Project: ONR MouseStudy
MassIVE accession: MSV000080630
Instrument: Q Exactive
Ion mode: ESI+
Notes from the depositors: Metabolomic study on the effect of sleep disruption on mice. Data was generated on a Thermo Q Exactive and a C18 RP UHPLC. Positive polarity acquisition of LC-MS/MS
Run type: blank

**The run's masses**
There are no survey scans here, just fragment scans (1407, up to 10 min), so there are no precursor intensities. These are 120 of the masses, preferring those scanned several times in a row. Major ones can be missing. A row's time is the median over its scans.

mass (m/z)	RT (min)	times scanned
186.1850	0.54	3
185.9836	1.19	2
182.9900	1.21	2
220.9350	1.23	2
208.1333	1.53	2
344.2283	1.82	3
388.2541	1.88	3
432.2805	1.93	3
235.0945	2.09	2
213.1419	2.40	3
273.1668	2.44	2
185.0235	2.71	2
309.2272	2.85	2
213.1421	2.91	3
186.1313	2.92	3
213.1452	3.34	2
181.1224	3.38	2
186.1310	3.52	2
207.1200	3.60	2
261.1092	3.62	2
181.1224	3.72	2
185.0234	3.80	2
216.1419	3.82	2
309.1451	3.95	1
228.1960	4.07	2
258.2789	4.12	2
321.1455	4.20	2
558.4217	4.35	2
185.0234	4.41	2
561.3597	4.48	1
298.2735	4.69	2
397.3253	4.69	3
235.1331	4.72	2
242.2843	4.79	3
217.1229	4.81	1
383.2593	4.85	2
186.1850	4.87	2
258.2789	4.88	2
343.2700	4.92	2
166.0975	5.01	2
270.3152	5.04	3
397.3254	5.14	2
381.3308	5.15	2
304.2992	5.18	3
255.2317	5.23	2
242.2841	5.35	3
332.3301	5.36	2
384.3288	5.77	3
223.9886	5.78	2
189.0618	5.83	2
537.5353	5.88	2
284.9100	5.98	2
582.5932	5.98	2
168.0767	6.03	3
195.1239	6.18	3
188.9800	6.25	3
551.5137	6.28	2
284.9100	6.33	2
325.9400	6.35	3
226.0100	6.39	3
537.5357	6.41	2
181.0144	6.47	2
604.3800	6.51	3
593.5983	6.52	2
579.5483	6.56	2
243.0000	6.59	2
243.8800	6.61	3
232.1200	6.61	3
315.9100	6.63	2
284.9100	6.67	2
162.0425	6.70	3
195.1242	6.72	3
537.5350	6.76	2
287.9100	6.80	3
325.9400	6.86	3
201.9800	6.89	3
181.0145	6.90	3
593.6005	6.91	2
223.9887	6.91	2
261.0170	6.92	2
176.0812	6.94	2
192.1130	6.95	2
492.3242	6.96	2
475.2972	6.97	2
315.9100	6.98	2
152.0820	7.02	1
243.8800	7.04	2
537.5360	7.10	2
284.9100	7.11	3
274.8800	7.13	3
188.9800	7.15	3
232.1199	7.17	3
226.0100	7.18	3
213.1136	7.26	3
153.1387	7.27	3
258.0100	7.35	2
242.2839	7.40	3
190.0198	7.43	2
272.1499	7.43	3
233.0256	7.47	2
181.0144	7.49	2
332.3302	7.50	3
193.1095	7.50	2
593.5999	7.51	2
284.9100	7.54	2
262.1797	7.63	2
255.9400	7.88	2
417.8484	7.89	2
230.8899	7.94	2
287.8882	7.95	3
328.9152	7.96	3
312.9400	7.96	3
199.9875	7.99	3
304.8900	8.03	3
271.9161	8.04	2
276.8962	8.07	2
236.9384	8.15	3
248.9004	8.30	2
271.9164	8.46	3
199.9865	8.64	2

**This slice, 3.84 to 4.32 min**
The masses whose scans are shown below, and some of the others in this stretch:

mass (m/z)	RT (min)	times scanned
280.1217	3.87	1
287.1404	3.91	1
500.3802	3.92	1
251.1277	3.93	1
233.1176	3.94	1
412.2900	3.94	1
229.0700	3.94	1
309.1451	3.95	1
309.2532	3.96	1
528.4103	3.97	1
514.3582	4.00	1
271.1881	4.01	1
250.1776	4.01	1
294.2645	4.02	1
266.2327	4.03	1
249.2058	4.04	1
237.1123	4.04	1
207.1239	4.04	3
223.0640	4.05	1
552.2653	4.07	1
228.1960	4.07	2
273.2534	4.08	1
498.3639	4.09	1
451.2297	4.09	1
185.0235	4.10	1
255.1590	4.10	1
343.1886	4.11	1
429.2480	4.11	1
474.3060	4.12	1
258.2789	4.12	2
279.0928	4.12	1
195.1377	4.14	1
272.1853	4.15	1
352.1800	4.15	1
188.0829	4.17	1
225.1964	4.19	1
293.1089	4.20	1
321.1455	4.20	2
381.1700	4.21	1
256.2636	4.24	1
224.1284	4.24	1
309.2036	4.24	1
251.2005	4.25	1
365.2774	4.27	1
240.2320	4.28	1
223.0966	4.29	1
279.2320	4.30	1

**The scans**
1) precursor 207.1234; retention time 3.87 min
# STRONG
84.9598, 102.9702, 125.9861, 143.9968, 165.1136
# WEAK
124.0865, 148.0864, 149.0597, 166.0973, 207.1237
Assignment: Tentative composition C10H15N4O+. This spectrum alone may not be enough to confirm it. Much of the strong signal is not assigned to this ion.

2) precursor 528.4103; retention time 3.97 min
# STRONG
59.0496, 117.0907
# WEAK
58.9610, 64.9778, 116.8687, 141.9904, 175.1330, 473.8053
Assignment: Likely formula C26H54O9 ([M+NH4]+, ion C26H58NO9+).
Annotated peaks: 59.0496 C3H7O+; 117.0907 C6H13O2+; 175.1330 C9H19O3+
Candidates for C26H54O9 [M+NH4]+, with the chance of each: CCOC(C)COC(C)COC(C)COC(C)COC(C)COC(C)COC(C)COC(C)CO: 0.35; CCOCC(C)OCC(C)OCC(C)OCC(C)OCC(C)OCC(C)OCC(C)OCC(C)O: 0.19; other: 0.46

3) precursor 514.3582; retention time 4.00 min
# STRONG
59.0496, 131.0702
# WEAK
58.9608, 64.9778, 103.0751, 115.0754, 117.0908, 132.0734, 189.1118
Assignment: Likely formula C24H48O10 ([M+NH4]+, ion C24H52NO10+).
Annotated peaks: 59.0496 C3H7O+; 103.0751 C5H11O2+; 115.0754 C6H11O2+; 117.0908 C6H13O2+; 131.0702 C6H11O3+; 189.1118 C9H17O4+
Candidates for C24H48O10 [M+NH4]+, with the chance of each: CC(O)COC(C)COC(C)COC(C)COC(C)COC(C)COC(C)COC(C)C(=O)O (in silico): 0.16; CC(O)COC(C)COC(C)COC(C)C(=O)OC(C)COC(C)COC(C)COC(C)CO: 0.08; CC(O)COC(C)COC(C)COC(C)COC(C)COC(C)COC(C)COCCC(=O)O: 0.04; other: 0.72

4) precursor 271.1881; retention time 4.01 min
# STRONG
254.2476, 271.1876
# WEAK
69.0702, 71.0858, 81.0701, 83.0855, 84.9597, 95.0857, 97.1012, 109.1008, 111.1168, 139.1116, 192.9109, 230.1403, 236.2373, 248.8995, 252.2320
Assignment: Ion formula C13H28NaO4+; adduct and structure open. Another ion of the same compound would help confirm this.

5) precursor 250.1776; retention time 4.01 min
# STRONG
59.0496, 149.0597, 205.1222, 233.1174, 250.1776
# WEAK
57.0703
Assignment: [M+Na]+ of C13H25NO2, probably 1-(heptan-2-ylamino)cyclopentane-1-carboxylic acid, CCCCCC(C)NC1(C(=O)O)CCCC1. Another ion of the same compound would help confirm this.
Annotated peaks: 57.0703 C4H9+; 59.0496 C3H7O+; 250.1776 C13H25NNaO2+ (precursor)

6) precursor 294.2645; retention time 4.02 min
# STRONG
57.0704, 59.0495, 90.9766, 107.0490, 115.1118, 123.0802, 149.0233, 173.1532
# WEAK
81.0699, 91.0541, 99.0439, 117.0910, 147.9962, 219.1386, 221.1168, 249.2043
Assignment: Small ions: 91.0541 C7H7+, 81.0699 C6H9+, 59.0495 C3H7O+, 57.0704 C4H9+.

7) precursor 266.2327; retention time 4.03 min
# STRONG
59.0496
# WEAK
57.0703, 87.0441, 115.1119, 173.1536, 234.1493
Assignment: [M+NH4]+ of C13H28O4; a weak lead is Tri(propylene glycol) butyl ether, CCCCOCC(C)OCC(C)OCC(C)O or something close to it.
Annotated peaks: 57.0703 C4H9+; 59.0496 C3H7O+; 87.0441 C4H7O2+; 115.1119 C7H15O+; 173.1536 C10H21O2+
Candidates for C13H28O4 [M+NH4]+, with the chance of each: Tri(propylene glycol) butyl ether, CCCCOCC(C)OCC(C)OCC(C)O: 0.37; 3-[3-(3-butoxypropoxy)propoxy]propan-1-ol, CCCCOCCCOCCCOCCCO: 0.14; other: 0.49

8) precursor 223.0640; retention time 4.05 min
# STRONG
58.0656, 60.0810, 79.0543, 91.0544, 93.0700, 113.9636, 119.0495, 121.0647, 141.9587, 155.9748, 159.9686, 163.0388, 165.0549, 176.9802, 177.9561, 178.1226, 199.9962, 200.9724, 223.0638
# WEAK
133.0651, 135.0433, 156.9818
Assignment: Small ions: 93.0700 C7H9+, 91.0544 C7H7+, 79.0543 C6H7+, 58.0656 C3H8N+. Often a marker: 91.0544 (benzyl or tropylium); isomers are possible.

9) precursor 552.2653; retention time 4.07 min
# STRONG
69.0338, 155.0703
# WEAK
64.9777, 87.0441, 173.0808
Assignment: [M+NH4]+ of C24H38O13, probably CC(O)CC(=O)OC(C)CC(=O)OC(C)CC(=O)OC(C)CC(=O)OC(C)CC(=O)OC(C)CC(=O)O. Class: Carboxylic acids and derivatives.
Annotated peaks: 69.0338 C4H5O+; 87.0441 C4H7O2+; 155.0703 C8H11O3+; 173.0808 C8H13O4+
Candidates for C24H38O13 [M+NH4]+, with the chance of each: CC(O)CC(=O)OC(C)CC(=O)OC(C)CC(=O)OC(C)CC(=O)OC(C)CC(=O)OC(C)CC(=O)O: 0.78; other: 0.22

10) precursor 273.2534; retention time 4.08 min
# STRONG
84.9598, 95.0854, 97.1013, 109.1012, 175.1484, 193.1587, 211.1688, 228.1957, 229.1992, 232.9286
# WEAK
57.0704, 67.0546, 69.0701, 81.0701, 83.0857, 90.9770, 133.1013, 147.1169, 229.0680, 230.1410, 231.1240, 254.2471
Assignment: Tentative composition C15H33N2O2+. This spectrum alone may not be enough to confirm it.

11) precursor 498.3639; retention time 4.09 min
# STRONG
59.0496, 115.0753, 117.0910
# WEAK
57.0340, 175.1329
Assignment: Likely formula C24H48O9 ([M+NH4]+, ion C24H52NO9+).
Annotated peaks: 57.0340 C3H5O+; 59.0496 C3H7O+; 115.0753 C6H11O2+; 117.0910 C6H13O2+; 175.1329 C9H19O3+

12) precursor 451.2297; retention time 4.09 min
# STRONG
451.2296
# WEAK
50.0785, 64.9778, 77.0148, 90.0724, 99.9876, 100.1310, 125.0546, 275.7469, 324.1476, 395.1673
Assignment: Tentative composition C22H36NaO8+.

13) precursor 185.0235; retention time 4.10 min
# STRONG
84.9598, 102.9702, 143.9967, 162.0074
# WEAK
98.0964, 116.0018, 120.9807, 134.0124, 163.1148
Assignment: Probably not a sample metabolite as such: calcium adduct ion, CaC5H9N2O3+.

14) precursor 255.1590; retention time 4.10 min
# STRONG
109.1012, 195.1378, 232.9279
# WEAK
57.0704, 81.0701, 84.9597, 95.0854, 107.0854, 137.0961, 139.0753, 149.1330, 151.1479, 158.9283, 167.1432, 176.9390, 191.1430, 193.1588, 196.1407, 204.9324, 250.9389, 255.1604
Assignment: Likely formula C14H22O4 ([M+H]+, ion C14H23O4+).
Annotated peaks: 57.0704 C4H9+; 81.0701 C6H9+; 95.0854 C7H11+; 107.0854 C8H11+; 109.1012 C8H13+; 137.0961 C9H13O+; 139.0753 C8H11O2+; 149.1330 C11H17+; 151.1479 C11H19+; 167.1432 C11H19O+ (C3H4O3 lost); 191.1430 C13H19O+ (CH2O2 + H2O lost); 193.1588 C13H21O+ (CH2O3 lost); 195.1378 C12H19O2+ (C2H4O2 lost); 255.1604 C14H23O4+ (precursor)

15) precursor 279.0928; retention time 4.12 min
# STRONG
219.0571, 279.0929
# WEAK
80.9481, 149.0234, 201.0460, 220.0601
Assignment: Tentative composition C18H16OP+.

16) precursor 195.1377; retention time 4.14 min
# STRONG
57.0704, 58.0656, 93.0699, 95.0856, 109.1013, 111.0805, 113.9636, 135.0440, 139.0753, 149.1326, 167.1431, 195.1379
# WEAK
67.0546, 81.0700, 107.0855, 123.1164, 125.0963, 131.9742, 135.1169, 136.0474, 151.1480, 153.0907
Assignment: Ion formula C12H19O2+; adduct and structure open.
Annotated peaks: 57.0704 C4H9+; 67.0546 C5H7+; 81.0700 C6H9+; 93.0699 C7H9+; 95.0856 C7H11+; 107.0855 C8H11+ (C4H8O2 lost); 109.1013 C8H13+ (C4H6O2 lost); 111.0805 C7H11O+ (C5H8O lost); 123.1164 C9H15+ (C3H4O2 lost); 125.0963 C8H13O+ (C4H6O lost); 135.1169 C10H15+ (C2H4O2 lost); 139.0753 C8H11O2+ (C4H8 lost); 149.1326 C11H17+ (CH2O2 lost); 151.1480 C11H19+ (CO2 lost); 153.0907 C9H13O2+ (C3H6 lost); 167.1431 C11H19O+ (CO lost); 195.1379 C12H19O2+ (precursor)

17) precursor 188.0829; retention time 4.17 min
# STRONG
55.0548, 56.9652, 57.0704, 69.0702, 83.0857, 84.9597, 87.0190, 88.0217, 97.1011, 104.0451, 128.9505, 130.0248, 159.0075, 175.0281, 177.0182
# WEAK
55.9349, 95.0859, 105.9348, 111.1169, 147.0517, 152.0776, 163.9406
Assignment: Small ions: 111.1169 C8H15+, 97.1011 C7H13+, 95.0859 C7H11+, 83.0857 C6H11+, 69.0702 C5H9+, 57.0704 C4H9+, 55.0548 C4H7+.

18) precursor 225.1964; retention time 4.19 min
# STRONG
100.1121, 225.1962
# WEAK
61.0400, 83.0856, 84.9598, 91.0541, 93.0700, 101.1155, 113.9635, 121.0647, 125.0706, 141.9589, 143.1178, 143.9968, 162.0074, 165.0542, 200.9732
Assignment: [M+H]+ of C13H24N2O, probably Dicyclohexylurea, O=C(NC1CCCCC1)NC1CCCCC1.
Annotated peaks: 83.0856 C6H11+; 91.0541 C7H7+; 93.0700 C7H9+; 100.1121 C6H14N+; 121.0647 C8H9O+; 125.0706 C6H9N2O+; 143.1178 C7H15N2O+ (C6H10 lost); 225.1962 C13H25N2O+ (precursor)
Candidates for C13H24N2O [M+H]+, with the chance of each: Dicyclohexylurea, O=C(NC1CCCCC1)NC1CCCCC1: 0.87; other: 0.13

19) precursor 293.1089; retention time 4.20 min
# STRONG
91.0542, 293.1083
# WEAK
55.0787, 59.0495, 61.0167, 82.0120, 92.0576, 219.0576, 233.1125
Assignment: [M+H]+ of C19H17OP, probably Benzyldiphenylphosphine oxide, O=P(Cc1ccccc1)(c1ccccc1)c1ccccc1.

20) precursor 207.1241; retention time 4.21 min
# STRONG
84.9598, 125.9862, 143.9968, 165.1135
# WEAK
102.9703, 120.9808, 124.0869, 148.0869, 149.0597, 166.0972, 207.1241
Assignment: Tentative composition C10H15N4O+. This spectrum alone may not be enough to confirm it. Much of the strong signal is not assigned to this ion.

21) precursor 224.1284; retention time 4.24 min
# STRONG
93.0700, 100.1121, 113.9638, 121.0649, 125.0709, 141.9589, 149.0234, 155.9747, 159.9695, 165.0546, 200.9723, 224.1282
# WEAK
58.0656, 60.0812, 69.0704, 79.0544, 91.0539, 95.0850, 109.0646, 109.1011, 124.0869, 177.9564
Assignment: Tentative composition C12H18NO3+. A better scan would help confirm this.

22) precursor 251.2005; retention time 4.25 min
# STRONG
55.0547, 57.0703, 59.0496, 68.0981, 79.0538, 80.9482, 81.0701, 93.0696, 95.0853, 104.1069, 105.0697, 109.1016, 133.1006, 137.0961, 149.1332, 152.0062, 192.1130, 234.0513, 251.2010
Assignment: Ion formula C16H27O2+; adduct and structure open.
Annotated peaks: 55.0547 C4H7+; 57.0703 C4H9+; 59.0496 C3H7O+; 79.0538 C6H7+; 81.0701 C6H9+; 93.0696 C7H9+; 95.0853 C7H11+; 105.0697 C8H9+; 109.1016 C8H13+; 133.1006 C10H13+; 137.0961 C9H13O+; 149.1332 C11H17+; 251.2010 C16H27O2+ (precursor)
Candidates for C16H26O2 [M+H]+, with the chance of each: Sclareolide, CC1(C)CCCC2(C)C1CCC1(C)OC(=O)CC12: 0.16; Methyl isodrimeninol, COC1OCC2=CCC3C(C)(C)CCCC3(C)C21: 0.08; C=C1CCC2C(C)(C)CCCC2(C)C1COC=O: 0.07; other: 0.69

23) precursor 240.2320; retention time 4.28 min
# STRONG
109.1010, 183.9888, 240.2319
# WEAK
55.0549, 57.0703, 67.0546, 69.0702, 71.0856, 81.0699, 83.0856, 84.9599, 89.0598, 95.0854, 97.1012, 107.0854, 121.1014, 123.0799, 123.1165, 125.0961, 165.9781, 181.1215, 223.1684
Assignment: Tentative composition C15H30NO+.
Annotated peaks: 55.0549 C4H7+; 57.0703 C4H9+; 67.0546 C5H7+; 69.0702 C5H9+; 71.0856 C5H11+; 81.0699 C6H9+; 83.0856 C6H11+; 95.0854 C7H11+; 97.1012 C7H13+; 107.0854 C8H11+; 109.1010 C8H13+; 121.1014 C9H13+; 123.0799 C8H11O+; 123.1165 C9H15+; 125.0961 C8H13O+; 240.2319 C15H30NO+ (precursor)

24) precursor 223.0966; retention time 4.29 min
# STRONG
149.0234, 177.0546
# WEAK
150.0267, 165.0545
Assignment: [M+H]+ of C12H14O4: Diethyl phthalate, CCOC(=O)c1ccccc1C(=O)OCC. Class: Benzene and substituted derivatives.
Annotated peaks: 149.0234 C8H5O3+ (C4H10O lost); 165.0545 C9H9O3+ (C3H6O lost); 177.0546 C10H9O3+ (C2H6O lost)
Candidates for C12H14O4 [M+H]+, with the chance of each: Diethyl phthalate, CCOC(=O)c1ccccc1C(=O)OCC: 0.92; other: 0.08

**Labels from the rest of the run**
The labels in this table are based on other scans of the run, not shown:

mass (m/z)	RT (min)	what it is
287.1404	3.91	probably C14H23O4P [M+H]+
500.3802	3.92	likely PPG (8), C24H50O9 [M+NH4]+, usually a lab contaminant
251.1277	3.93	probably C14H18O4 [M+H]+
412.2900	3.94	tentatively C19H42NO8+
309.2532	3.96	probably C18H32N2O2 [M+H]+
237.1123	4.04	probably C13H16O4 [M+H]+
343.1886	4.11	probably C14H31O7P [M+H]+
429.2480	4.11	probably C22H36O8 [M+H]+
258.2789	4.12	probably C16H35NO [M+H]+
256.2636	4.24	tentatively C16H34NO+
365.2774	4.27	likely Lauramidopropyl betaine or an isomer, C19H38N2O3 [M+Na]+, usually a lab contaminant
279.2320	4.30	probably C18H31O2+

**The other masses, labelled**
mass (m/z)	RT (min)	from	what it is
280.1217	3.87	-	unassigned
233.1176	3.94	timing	probably [M+H-H2O]+ of the molecule that gives 251.1277 (C14H18O4)
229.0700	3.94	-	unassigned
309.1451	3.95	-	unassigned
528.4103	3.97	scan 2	probably C26H54O9 [M+NH4]+
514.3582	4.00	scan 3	probably C24H48O10 [M+NH4]+
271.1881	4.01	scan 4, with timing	probably [M+Na]+ of the molecule that gives 266.2327 (tentatively Tri(propylene glycol) butyl ether or an isomer), usually a lab contaminant
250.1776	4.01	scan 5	likely 1-(heptan-2-ylamino)cyclopentane-1-carboxylic acid, C13H25NO2 [M+Na]+
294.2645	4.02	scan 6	unassigned
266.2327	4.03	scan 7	tentatively Tri(propylene glycol) butyl ether or an isomer, C13H28O4 [M+NH4]+, usually a lab contaminant
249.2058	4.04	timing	probably [M+H]+ of the molecule that gives 266.2327 (tentatively Tri(propylene glycol) butyl ether or an isomer), usually a lab contaminant
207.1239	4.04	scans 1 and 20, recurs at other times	tentatively C10H15N4O+ (the spectrum may be mixed) (perhaps background, or a peak's tail)
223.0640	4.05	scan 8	unassigned
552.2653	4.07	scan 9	likely CC(O)CC(=O)OC(C)CC(=O)OC(C)CC(=O)OC(C)CC(=O)OC(C)CC(=O)OC(C)CC(=O)O, C24H38O13 [M+NH4]+, usually a lab contaminant
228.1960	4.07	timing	probably [M+H]+ of the molecule that gives 250.1776 (C13H25NO2)
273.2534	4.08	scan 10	tentatively C15H33N2O2+
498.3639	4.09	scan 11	probably C24H48O9 [M+NH4]+
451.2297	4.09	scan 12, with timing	probably [M+Na]+ of the molecule that gives 429.2480 (C22H36O8)
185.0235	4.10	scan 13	probably a calcium adduct ion
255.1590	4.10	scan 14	probably C14H22O4 [M+H]+
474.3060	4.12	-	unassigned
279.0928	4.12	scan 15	tentatively C18H16OP+
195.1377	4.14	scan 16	C12H19O2+
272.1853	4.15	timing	probably [M+NH4]+ of the molecule that gives 255.1590 (C14H22O4)
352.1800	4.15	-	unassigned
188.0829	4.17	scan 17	unassigned
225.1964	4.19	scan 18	likely Dicyclohexylurea, C13H24N2O [M+H]+, usually a lab contaminant
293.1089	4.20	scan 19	likely Benzyldiphenylphosphine oxide, C19H17OP [M+H]+, usually a lab contaminant
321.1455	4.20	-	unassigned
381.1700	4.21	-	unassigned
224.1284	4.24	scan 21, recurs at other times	tentatively C12H18NO3+ (perhaps background, or a peak's tail)
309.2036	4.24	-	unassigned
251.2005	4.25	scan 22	C16H27O2+
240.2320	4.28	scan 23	tentatively C15H30NO+
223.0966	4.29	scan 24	Diethyl phthalate, C12H14O4 [M+H]+, usually a lab contaminant

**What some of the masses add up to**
- At 3.93 min, 2 masses probably come from one molecule, C14H18O4: 251.1277 [M+H]+ and 233.1176 [M+H-H2O]+.
- At 4.01 min, 2 masses probably come from one molecule, likely 1-(heptan-2-ylamino)cyclopentane-1-carboxylic acid (C13H25NO2): 250.1776 [M+Na]+ and 228.1960 [M+H]+.
- At 4.03 min, 3 masses probably come from one molecule, tentatively Tri(propylene glycol) butyl ether or an isomer (C13H28O4), usually a lab contaminant: 266.2327 [M+NH4]+, 249.2058 [M+H]+ and 271.1881 [M+Na]+.
- At 4.10 min, 2 masses probably come from one molecule, C14H22O4: 255.1590 [M+H]+ and 272.1853 [M+NH4]+.
- At 4.11 min, 2 masses probably come from one molecule, C22H36O8: 429.2480 [M+H]+ and 451.2297 [M+Na]+.